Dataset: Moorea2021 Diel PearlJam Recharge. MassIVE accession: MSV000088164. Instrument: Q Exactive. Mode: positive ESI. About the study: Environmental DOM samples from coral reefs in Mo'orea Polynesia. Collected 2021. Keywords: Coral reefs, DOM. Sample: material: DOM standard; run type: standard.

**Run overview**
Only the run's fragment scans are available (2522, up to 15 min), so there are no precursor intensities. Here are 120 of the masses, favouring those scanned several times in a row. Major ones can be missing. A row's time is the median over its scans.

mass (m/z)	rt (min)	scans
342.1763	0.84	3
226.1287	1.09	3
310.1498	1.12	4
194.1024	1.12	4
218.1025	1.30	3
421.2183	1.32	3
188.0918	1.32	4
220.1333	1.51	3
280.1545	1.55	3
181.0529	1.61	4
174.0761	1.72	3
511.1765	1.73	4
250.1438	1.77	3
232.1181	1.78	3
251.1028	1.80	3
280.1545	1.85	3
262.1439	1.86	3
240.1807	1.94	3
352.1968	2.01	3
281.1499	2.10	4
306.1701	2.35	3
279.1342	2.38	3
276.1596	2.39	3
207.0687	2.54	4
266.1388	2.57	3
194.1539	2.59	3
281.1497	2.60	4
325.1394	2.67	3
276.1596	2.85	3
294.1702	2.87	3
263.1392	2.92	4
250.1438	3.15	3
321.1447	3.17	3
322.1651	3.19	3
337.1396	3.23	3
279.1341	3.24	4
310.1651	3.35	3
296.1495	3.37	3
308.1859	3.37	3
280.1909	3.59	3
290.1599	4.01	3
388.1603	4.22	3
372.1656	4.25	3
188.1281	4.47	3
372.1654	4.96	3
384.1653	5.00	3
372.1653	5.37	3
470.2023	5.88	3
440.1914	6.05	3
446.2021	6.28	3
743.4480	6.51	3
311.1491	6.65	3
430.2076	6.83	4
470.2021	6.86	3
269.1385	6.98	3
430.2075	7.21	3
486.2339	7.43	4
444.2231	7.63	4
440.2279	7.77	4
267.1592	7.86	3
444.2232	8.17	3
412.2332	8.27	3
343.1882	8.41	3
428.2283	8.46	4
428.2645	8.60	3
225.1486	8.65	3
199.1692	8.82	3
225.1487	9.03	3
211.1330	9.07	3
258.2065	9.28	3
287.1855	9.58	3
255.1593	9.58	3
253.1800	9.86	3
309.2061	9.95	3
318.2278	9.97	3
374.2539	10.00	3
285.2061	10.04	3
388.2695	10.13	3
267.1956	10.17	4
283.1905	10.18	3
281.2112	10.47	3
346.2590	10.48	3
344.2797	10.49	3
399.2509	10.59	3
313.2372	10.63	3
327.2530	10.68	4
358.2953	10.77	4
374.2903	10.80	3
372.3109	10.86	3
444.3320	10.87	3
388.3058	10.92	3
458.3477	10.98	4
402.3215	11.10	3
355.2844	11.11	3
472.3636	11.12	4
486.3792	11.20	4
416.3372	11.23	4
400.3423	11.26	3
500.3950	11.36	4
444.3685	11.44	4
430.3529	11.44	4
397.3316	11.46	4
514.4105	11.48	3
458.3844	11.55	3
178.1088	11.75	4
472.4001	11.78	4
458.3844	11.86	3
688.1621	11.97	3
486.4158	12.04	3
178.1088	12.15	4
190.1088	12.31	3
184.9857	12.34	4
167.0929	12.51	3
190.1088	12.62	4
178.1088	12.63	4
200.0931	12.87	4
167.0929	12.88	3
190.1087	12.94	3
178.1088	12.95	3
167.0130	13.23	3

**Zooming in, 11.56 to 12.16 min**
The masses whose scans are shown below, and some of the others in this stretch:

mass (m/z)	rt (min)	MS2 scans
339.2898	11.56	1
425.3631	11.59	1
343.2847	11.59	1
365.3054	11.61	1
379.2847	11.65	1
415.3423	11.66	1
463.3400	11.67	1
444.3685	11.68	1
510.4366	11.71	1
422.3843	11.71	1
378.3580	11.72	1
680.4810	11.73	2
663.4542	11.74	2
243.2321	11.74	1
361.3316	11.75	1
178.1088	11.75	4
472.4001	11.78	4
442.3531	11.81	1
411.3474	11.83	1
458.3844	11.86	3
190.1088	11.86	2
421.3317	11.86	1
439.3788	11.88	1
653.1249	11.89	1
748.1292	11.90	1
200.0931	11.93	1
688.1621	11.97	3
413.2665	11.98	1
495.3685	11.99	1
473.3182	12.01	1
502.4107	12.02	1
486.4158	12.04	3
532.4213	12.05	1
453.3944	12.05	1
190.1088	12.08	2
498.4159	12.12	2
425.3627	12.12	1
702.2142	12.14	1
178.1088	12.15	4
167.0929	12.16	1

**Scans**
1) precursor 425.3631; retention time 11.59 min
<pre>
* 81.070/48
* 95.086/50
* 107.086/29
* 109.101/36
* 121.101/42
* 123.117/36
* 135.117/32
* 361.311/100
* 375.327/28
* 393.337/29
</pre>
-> Ion formula C26H49O4+; adduct and structure open. Class: Fatty Acyls.
Peaks: m/z 81.070 C6H9+; m/z 95.086 C7H11+; m/z 107.086 C8H11+; m/z 109.101 C8H13+; m/z 121.101 C9H13+; m/z 123.117 C9H15+; m/z 135.117 C10H15+; m/z 361.311 C24H41O2+; m/z 375.327 C25H43O2+; m/z 393.337 C25H45O3+ loss of CH4O

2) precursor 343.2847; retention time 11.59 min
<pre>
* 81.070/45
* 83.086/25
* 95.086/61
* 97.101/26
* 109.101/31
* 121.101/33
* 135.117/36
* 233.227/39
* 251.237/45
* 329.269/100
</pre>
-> Likely formula C20H38O4 ([M+H]+, ion C20H39O4+).
Peaks: m/z 81.070 C6H9+; m/z 83.086 C6H11+; m/z 95.086 C7H11+; m/z 97.101 C7H13+; m/z 109.101 C8H13+; m/z 121.101 C9H13+; m/z 135.117 C10H15+; m/z 233.227 C17H29+; m/z 251.237 C17H31O+ loss of C3H8O3; m/z 329.269 C19H37O4+ loss of CH2
Chance of each structure for C20H38O4 [M+H]+: Dimethyl octadecanedioate, COC(=O)CCCCCCCCCCCCCCCCC(=O)OC 0.19; not listed 0.81

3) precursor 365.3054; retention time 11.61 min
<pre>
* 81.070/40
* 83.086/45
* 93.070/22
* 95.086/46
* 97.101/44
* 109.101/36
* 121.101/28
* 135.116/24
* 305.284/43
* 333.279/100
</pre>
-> Ion formula C23H41O3+; adduct and structure open.
Peaks: m/z 81.070 C6H9+; m/z 83.086 C6H11+; m/z 93.070 C7H9+; m/z 95.086 C7H11+; m/z 97.101 C7H13+; m/z 109.101 C8H13+; m/z 121.101 C9H13+; m/z 135.116 C10H15+; m/z 305.284 C21H37O+ loss of C2H4O2; m/z 333.279 C22H37O2+ loss of CH4O

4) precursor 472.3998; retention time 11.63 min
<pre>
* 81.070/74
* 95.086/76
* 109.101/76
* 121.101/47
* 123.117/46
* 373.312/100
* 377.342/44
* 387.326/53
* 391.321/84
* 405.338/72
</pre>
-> Likely formula C27H50O5 ([M+NH4]+, ion C27H54NO5+).
Peaks: m/z 81.070 C6H9+; m/z 95.086 C7H11+; m/z 109.101 C8H13+; m/z 121.101 C9H13+; m/z 123.117 C9H15+; m/z 377.342 C25H45O2+; m/z 387.326 C26H43O2+; m/z 391.321 C25H43O3+; m/z 405.338 C26H45O3+

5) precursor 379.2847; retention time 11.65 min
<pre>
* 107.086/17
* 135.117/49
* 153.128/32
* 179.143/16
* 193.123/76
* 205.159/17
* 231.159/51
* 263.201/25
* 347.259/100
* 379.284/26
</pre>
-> Ion formula C23H39O4+; adduct and structure open.
Peaks: m/z 107.086 C8H11+; m/z 135.117 C10H15+; m/z 153.128 C10H17O+; m/z 179.143 C12H19O+; m/z 193.123 C12H17O2+; m/z 205.159 C14H21O+; m/z 231.159 C12H23O4+; m/z 263.201 C17H27O2+; m/z 347.259 C22H35O3+ loss of CH4O; m/z 379.284 C23H39O4+ precursor

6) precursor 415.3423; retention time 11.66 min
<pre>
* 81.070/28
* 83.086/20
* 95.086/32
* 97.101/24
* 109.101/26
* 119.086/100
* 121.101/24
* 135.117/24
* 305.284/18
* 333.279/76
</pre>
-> Likely formula C24H46O5 ([M+H]+, ion C24H47O5+). Class: Fatty Acyls.
Peaks: m/z 81.070 C6H9+; m/z 83.086 C6H11+; m/z 95.086 C7H11+; m/z 97.101 C7H13+; m/z 109.101 C8H13+; m/z 119.086 C9H11+; m/z 121.101 C9H13+; m/z 135.117 C10H15+; m/z 305.284 C21H37O+; m/z 333.279 C22H37O2+

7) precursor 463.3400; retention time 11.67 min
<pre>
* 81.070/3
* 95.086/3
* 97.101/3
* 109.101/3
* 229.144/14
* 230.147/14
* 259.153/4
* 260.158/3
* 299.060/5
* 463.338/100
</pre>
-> Likely formula C26H48O5 ([M+Na]+, ion C26H48NaO5+). Another ion of the same compound would help confirm this.
Peaks: m/z 81.070 C6H9+; m/z 95.086 C7H11+; m/z 97.101 C7H13+; m/z 109.101 C8H13+; m/z 229.144 C12H21O4+; m/z 463.338 C26H48NaO5+ precursor

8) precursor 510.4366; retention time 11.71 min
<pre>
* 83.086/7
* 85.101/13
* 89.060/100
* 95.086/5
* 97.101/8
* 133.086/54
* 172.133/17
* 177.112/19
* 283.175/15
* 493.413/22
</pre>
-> Likely formula C27H56O7 ([M+NH4]+, ion C27H60NO7+). Class: Organooxygen compounds.
Peaks: m/z 83.086 C6H11+; m/z 85.101 C6H13+; m/z 95.086 C7H11+; m/z 97.101 C7H13+; m/z 172.133 C9H18NO2+; m/z 283.175 C12H27O7+
Chance of each structure for C27H56O7 [M+NH4]+: CCCCCCCCCCCCCCCOCCOCCOCCOCCOCCOCCO 0.50; not listed 0.50

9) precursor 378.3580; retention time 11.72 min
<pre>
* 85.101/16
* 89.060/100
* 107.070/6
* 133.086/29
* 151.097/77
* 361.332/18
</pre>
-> [M+NH4]+ of C21H44O4; a weak lead is 2-[2-(2-pentadecoxyethoxy)ethoxy]ethanol, CCCCCCCCCCCCCCCOCCOCCOCCO or something close to it. Class: Organooxygen compounds.
Peaks: m/z 85.101 C6H13+; m/z 107.070 C4H11O3+; m/z 151.097 C6H15O4+; m/z 361.332 C21H45O4+ loss of NH3

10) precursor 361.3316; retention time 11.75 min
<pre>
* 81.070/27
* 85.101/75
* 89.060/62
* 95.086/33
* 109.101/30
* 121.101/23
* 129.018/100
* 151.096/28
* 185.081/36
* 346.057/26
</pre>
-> Comes out with scan 9, and the two masses fit one molecule, C21H44O4, as [M+NH4]+ there and [M+H]+ here. So this ion is probably C21H45O4+.
Peaks: m/z 81.070 C6H9+; m/z 85.101 C6H13+; m/z 95.086 C7H11+; m/z 109.101 C8H13+; m/z 121.101 C9H13+; m/z 151.096 C6H15O4+

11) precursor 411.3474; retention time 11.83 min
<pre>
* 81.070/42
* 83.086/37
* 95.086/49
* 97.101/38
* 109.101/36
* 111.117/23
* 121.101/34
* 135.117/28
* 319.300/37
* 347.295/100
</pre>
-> Likely formula C25H46O4 ([M+H]+, ion C25H47O4+). Class: Fatty Acyls.
Peaks: m/z 81.070 C6H9+; m/z 83.086 C6H11+; m/z 95.086 C7H11+; m/z 97.101 C7H13+; m/z 109.101 C8H13+; m/z 111.117 C8H15+; m/z 121.101 C9H13+; m/z 135.117 C10H15+; m/z 319.300 C22H39O+ loss of C3H8O3; m/z 347.295 C23H39O2+
Chance of each structure for C25H46O4 [M+H]+: COC(=O)CCCCCCCCCC=CCCCCCCCCCCC(=O)OC (in silico) 0.14; not listed 0.86

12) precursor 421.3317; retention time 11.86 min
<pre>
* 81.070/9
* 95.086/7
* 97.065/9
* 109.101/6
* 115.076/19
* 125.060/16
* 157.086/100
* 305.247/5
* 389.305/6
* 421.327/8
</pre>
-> Ion formula C26H45O4+; adduct and structure open.
Peaks: m/z 81.070 C6H9+; m/z 95.086 C7H11+; m/z 97.065 C6H9O+; m/z 109.101 C8H13+; m/z 115.076 C6H11O2+; m/z 125.060 C7H9O2+; m/z 157.086 C8H13O3+; m/z 389.305 C25H41O3+ loss of CH4O

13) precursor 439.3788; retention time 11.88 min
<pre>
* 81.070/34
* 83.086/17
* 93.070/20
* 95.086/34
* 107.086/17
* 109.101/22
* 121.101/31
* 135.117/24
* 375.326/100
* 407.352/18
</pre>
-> Likely formula C27H50O4 ([M+H]+, ion C27H51O4+).
Peaks: m/z 81.070 C6H9+; m/z 83.086 C6H11+; m/z 93.070 C7H9+; m/z 95.086 C7H11+; m/z 107.086 C8H11+; m/z 109.101 C8H13+; m/z 121.101 C9H13+; m/z 135.117 C10H15+; m/z 375.326 C25H43O2+; m/z 407.352 C26H47O3+ loss of CH4O

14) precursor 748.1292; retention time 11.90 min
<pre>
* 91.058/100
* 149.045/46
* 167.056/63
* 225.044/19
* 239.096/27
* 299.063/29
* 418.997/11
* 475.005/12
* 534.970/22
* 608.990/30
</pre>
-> Likely siloxane background ion.

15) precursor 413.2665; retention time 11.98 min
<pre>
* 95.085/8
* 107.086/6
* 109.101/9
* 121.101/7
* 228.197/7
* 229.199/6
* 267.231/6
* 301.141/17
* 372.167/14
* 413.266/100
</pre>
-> Best ion formula, uncertain: C24H38NaO4+.
Peaks: m/z 95.085 C7H11+; m/z 107.086 C8H11+; m/z 109.101 C8H13+; m/z 121.101 C9H13+; m/z 267.231 C17H31O2+; m/z 301.141 C16H22NaO4+; m/z 413.266 C24H38NaO4+ precursor
Chance of each structure for C24H38O4 [M+Na]+: Diisooctyl phthalate, CC(C)CCCCCOC(=O)c1ccccc1C(=O)OCCCCCC(C)C 0.30; Dioctyl Phthalate, CCCCCCCCOC(=O)c1ccccc1C(=O)OCCCCCCCC 0.04; not listed 0.66

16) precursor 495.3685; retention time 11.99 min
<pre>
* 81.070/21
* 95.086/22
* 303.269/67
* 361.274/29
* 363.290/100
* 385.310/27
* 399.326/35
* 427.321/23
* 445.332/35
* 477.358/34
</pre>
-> Likely formula C29H50O6 ([M+H]+, ion C29H51O6+).
Peaks: m/z 81.070 C6H9+; m/z 95.086 C7H11+; m/z 303.269 C21H35O+; m/z 361.274 C23H37O3+; m/z 363.290 C23H39O3+; m/z 385.310 C26H41O2+; m/z 399.326 C27H43O2+; m/z 427.321 C28H43O3+; m/z 445.332 C28H45O4+; m/z 477.358 C29H49O5+ loss of H2O

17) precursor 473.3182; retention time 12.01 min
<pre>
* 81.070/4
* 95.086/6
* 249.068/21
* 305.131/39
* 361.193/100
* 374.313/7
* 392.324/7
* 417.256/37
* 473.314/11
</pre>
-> Likely formula C29H45O3P ([M+H]+, ion C29H46O3P+). Class: Benzene and substituted derivatives.
Peaks: m/z 81.070 C6H9+; m/z 95.086 C7H11+; m/z 249.068 C13H14O3P+; m/z 305.131 C17H22O3P+; m/z 361.193 C21H30O3P+; m/z 417.256 C25H38O3P+ loss of C4H8; m/z 473.314 C29H46O3P+ precursor
Chance of each structure for C29H45O3P [M+H]+: CC(C)(C)c1ccc(OP(C)(=O)Oc2ccc(C(C)(C)C)cc2C(C)(C)C)c(C(C)(C)C)c1 0.25; bis(2,4-ditert-butylphenyl) methyl phosphite, COP(Oc1ccc(C(C)(C)C)cc1C(C)(C)C)Oc1ccc(C(C)(C)C)cc1C(C)(C)C 0.14; Cc1cc(C(C)(C)C)c(OP(O)Oc2ccc(C(C)(C)C)cc2C(C)(C)C)c(C(C)(C)C)c1 0.11; not listed 0.50

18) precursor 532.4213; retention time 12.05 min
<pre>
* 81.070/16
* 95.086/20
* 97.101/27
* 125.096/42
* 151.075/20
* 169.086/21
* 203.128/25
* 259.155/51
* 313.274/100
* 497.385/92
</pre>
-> Likely formula C29H54O7 ([M+NH4]+, ion C29H58NO7+).
Peaks: m/z 81.070 C6H9+; m/z 95.086 C7H11+; m/z 97.101 C7H13+; m/z 125.096 C8H13O+; m/z 151.075 C9H11O2+; m/z 169.086 C9H13O3+; m/z 203.128 C10H19O4+; m/z 259.155 C13H23O5+; m/z 313.274 C19H37O3+; m/z 497.385 C29H53O6+ loss of H2O + NH3
Chance of each structure for C29H54O7 [M+NH4]+: CCCCCCCCCCCCCCCC(=O)OCC(CO)OC(=O)CCCCCCCC(=O)OC (in silico) 0.05; CCCCCCCCCCCCCCCC(=O)OC(CO)COC(=O)CCCCCCCC(=O)OC (in silico) 0.05; not listed 0.90

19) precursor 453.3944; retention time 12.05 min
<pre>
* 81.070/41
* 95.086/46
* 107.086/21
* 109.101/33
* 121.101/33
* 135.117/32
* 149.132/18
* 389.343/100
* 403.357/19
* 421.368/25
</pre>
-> Likely formula C28H52O4 ([M+H]+, ion C28H53O4+). Class: Fatty Acyls.
Peaks: m/z 81.070 C6H9+; m/z 95.086 C7H11+; m/z 107.086 C8H11+; m/z 109.101 C8H13+; m/z 121.101 C9H13+; m/z 135.117 C10H15+; m/z 149.132 C11H17+; m/z 403.357 C27H47O2+; m/z 421.368 C27H49O3+ loss of CH4O
Chance of each structure for C28H52O4 [M+H]+: dimethyl hexacos-13-enedioate, COC(=O)CCCCCCCCCCCC=CCCCCCCCCCCCC(=O)OC 0.45; not listed 0.55

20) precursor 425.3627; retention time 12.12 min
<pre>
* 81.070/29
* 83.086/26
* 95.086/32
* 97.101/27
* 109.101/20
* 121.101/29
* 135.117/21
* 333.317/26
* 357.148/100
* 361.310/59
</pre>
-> Likely formula C26H48O4 ([M+H]+, ion C26H49O4+). Class: Fatty Acyls.
Peaks: m/z 81.070 C6H9+; m/z 83.086 C6H11+; m/z 95.086 C7H11+; m/z 97.101 C7H13+; m/z 109.101 C8H13+; m/z 121.101 C9H13+; m/z 135.117 C10H15+; m/z 361.310 C24H41O2+
Chance of each structure for C26H48O4 [M+H]+: dimethyl tetracos-12-enedioate, COC(=O)CCCCCCCCCCC=CCCCCCCCCCCC(=O)OC 0.18; not listed 0.82

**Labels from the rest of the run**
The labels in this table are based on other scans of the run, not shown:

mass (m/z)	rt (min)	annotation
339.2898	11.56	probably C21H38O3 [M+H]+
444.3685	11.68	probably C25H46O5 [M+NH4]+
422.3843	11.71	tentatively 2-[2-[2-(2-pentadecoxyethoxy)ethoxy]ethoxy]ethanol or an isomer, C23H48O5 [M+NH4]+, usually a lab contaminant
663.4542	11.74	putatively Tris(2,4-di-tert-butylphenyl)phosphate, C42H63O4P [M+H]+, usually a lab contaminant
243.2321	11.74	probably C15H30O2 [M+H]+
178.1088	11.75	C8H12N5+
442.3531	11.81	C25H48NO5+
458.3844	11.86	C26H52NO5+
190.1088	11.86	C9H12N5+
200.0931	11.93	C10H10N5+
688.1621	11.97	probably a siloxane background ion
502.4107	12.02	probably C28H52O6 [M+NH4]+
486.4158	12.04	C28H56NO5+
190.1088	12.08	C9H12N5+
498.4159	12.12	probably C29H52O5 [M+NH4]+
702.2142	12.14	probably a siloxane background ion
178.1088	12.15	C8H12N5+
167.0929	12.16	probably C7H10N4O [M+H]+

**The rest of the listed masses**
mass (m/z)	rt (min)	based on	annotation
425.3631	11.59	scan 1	C26H49O4+
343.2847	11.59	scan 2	probably C20H38O4 [M+H]+
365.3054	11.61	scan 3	C23H41O3+
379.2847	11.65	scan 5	C23H39O4+
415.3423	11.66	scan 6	probably C24H46O5 [M+H]+
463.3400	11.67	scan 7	probably C26H48O5 [M+Na]+
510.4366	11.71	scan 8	probably C27H56O7 [M+NH4]+
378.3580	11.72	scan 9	tentatively 2-[2-(2-pentadecoxyethoxy)ethoxy]ethanol or an isomer, C21H44O4 [M+NH4]+, usually a lab contaminant
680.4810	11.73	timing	probably [M+NH4]+ of the molecule that gives 663.4542 (putatively Tris(2,4-di-tert-butylphenyl)phosphate), usually a lab contaminant
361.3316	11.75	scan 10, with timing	probably [M+H]+ of the molecule that gives 378.3580 (tentatively 2-[2-(2-pentadecoxyethoxy)ethoxy]ethanol or an isomer), usually a lab contaminant
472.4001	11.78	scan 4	probably C27H50O5 [M+NH4]+
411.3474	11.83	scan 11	probably C25H46O4 [M+H]+
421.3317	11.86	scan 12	C26H45O4+
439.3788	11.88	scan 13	probably C27H50O4 [M+H]+
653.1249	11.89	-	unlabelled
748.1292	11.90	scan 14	probably a siloxane background ion
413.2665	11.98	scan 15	tentatively C24H38NaO4+
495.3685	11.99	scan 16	probably C29H50O6 [M+H]+
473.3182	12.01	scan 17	probably C29H45O3P [M+H]+
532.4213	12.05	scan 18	probably C29H54O7 [M+NH4]+
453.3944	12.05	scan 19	probably C28H52O4 [M+H]+
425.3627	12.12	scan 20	probably C26H48O4 [M+H]+

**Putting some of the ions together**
- At 11.72 min, 2 masses probably come from one molecule, tentatively 2-[2-(2-pentadecoxyethoxy)ethoxy]ethanol or an isomer (C21H44O4), usually a lab contaminant: 378.3580 [M+NH4]+ and 361.3316 [M+H]+.
- At 11.74 min, 2 masses probably come from one molecule, putatively Tris(2,4-di-tert-butylphenyl)phosphate (C42H63O4P), usually a lab contaminant: 663.4542 [M+H]+ and 680.4810 [M+NH4]+.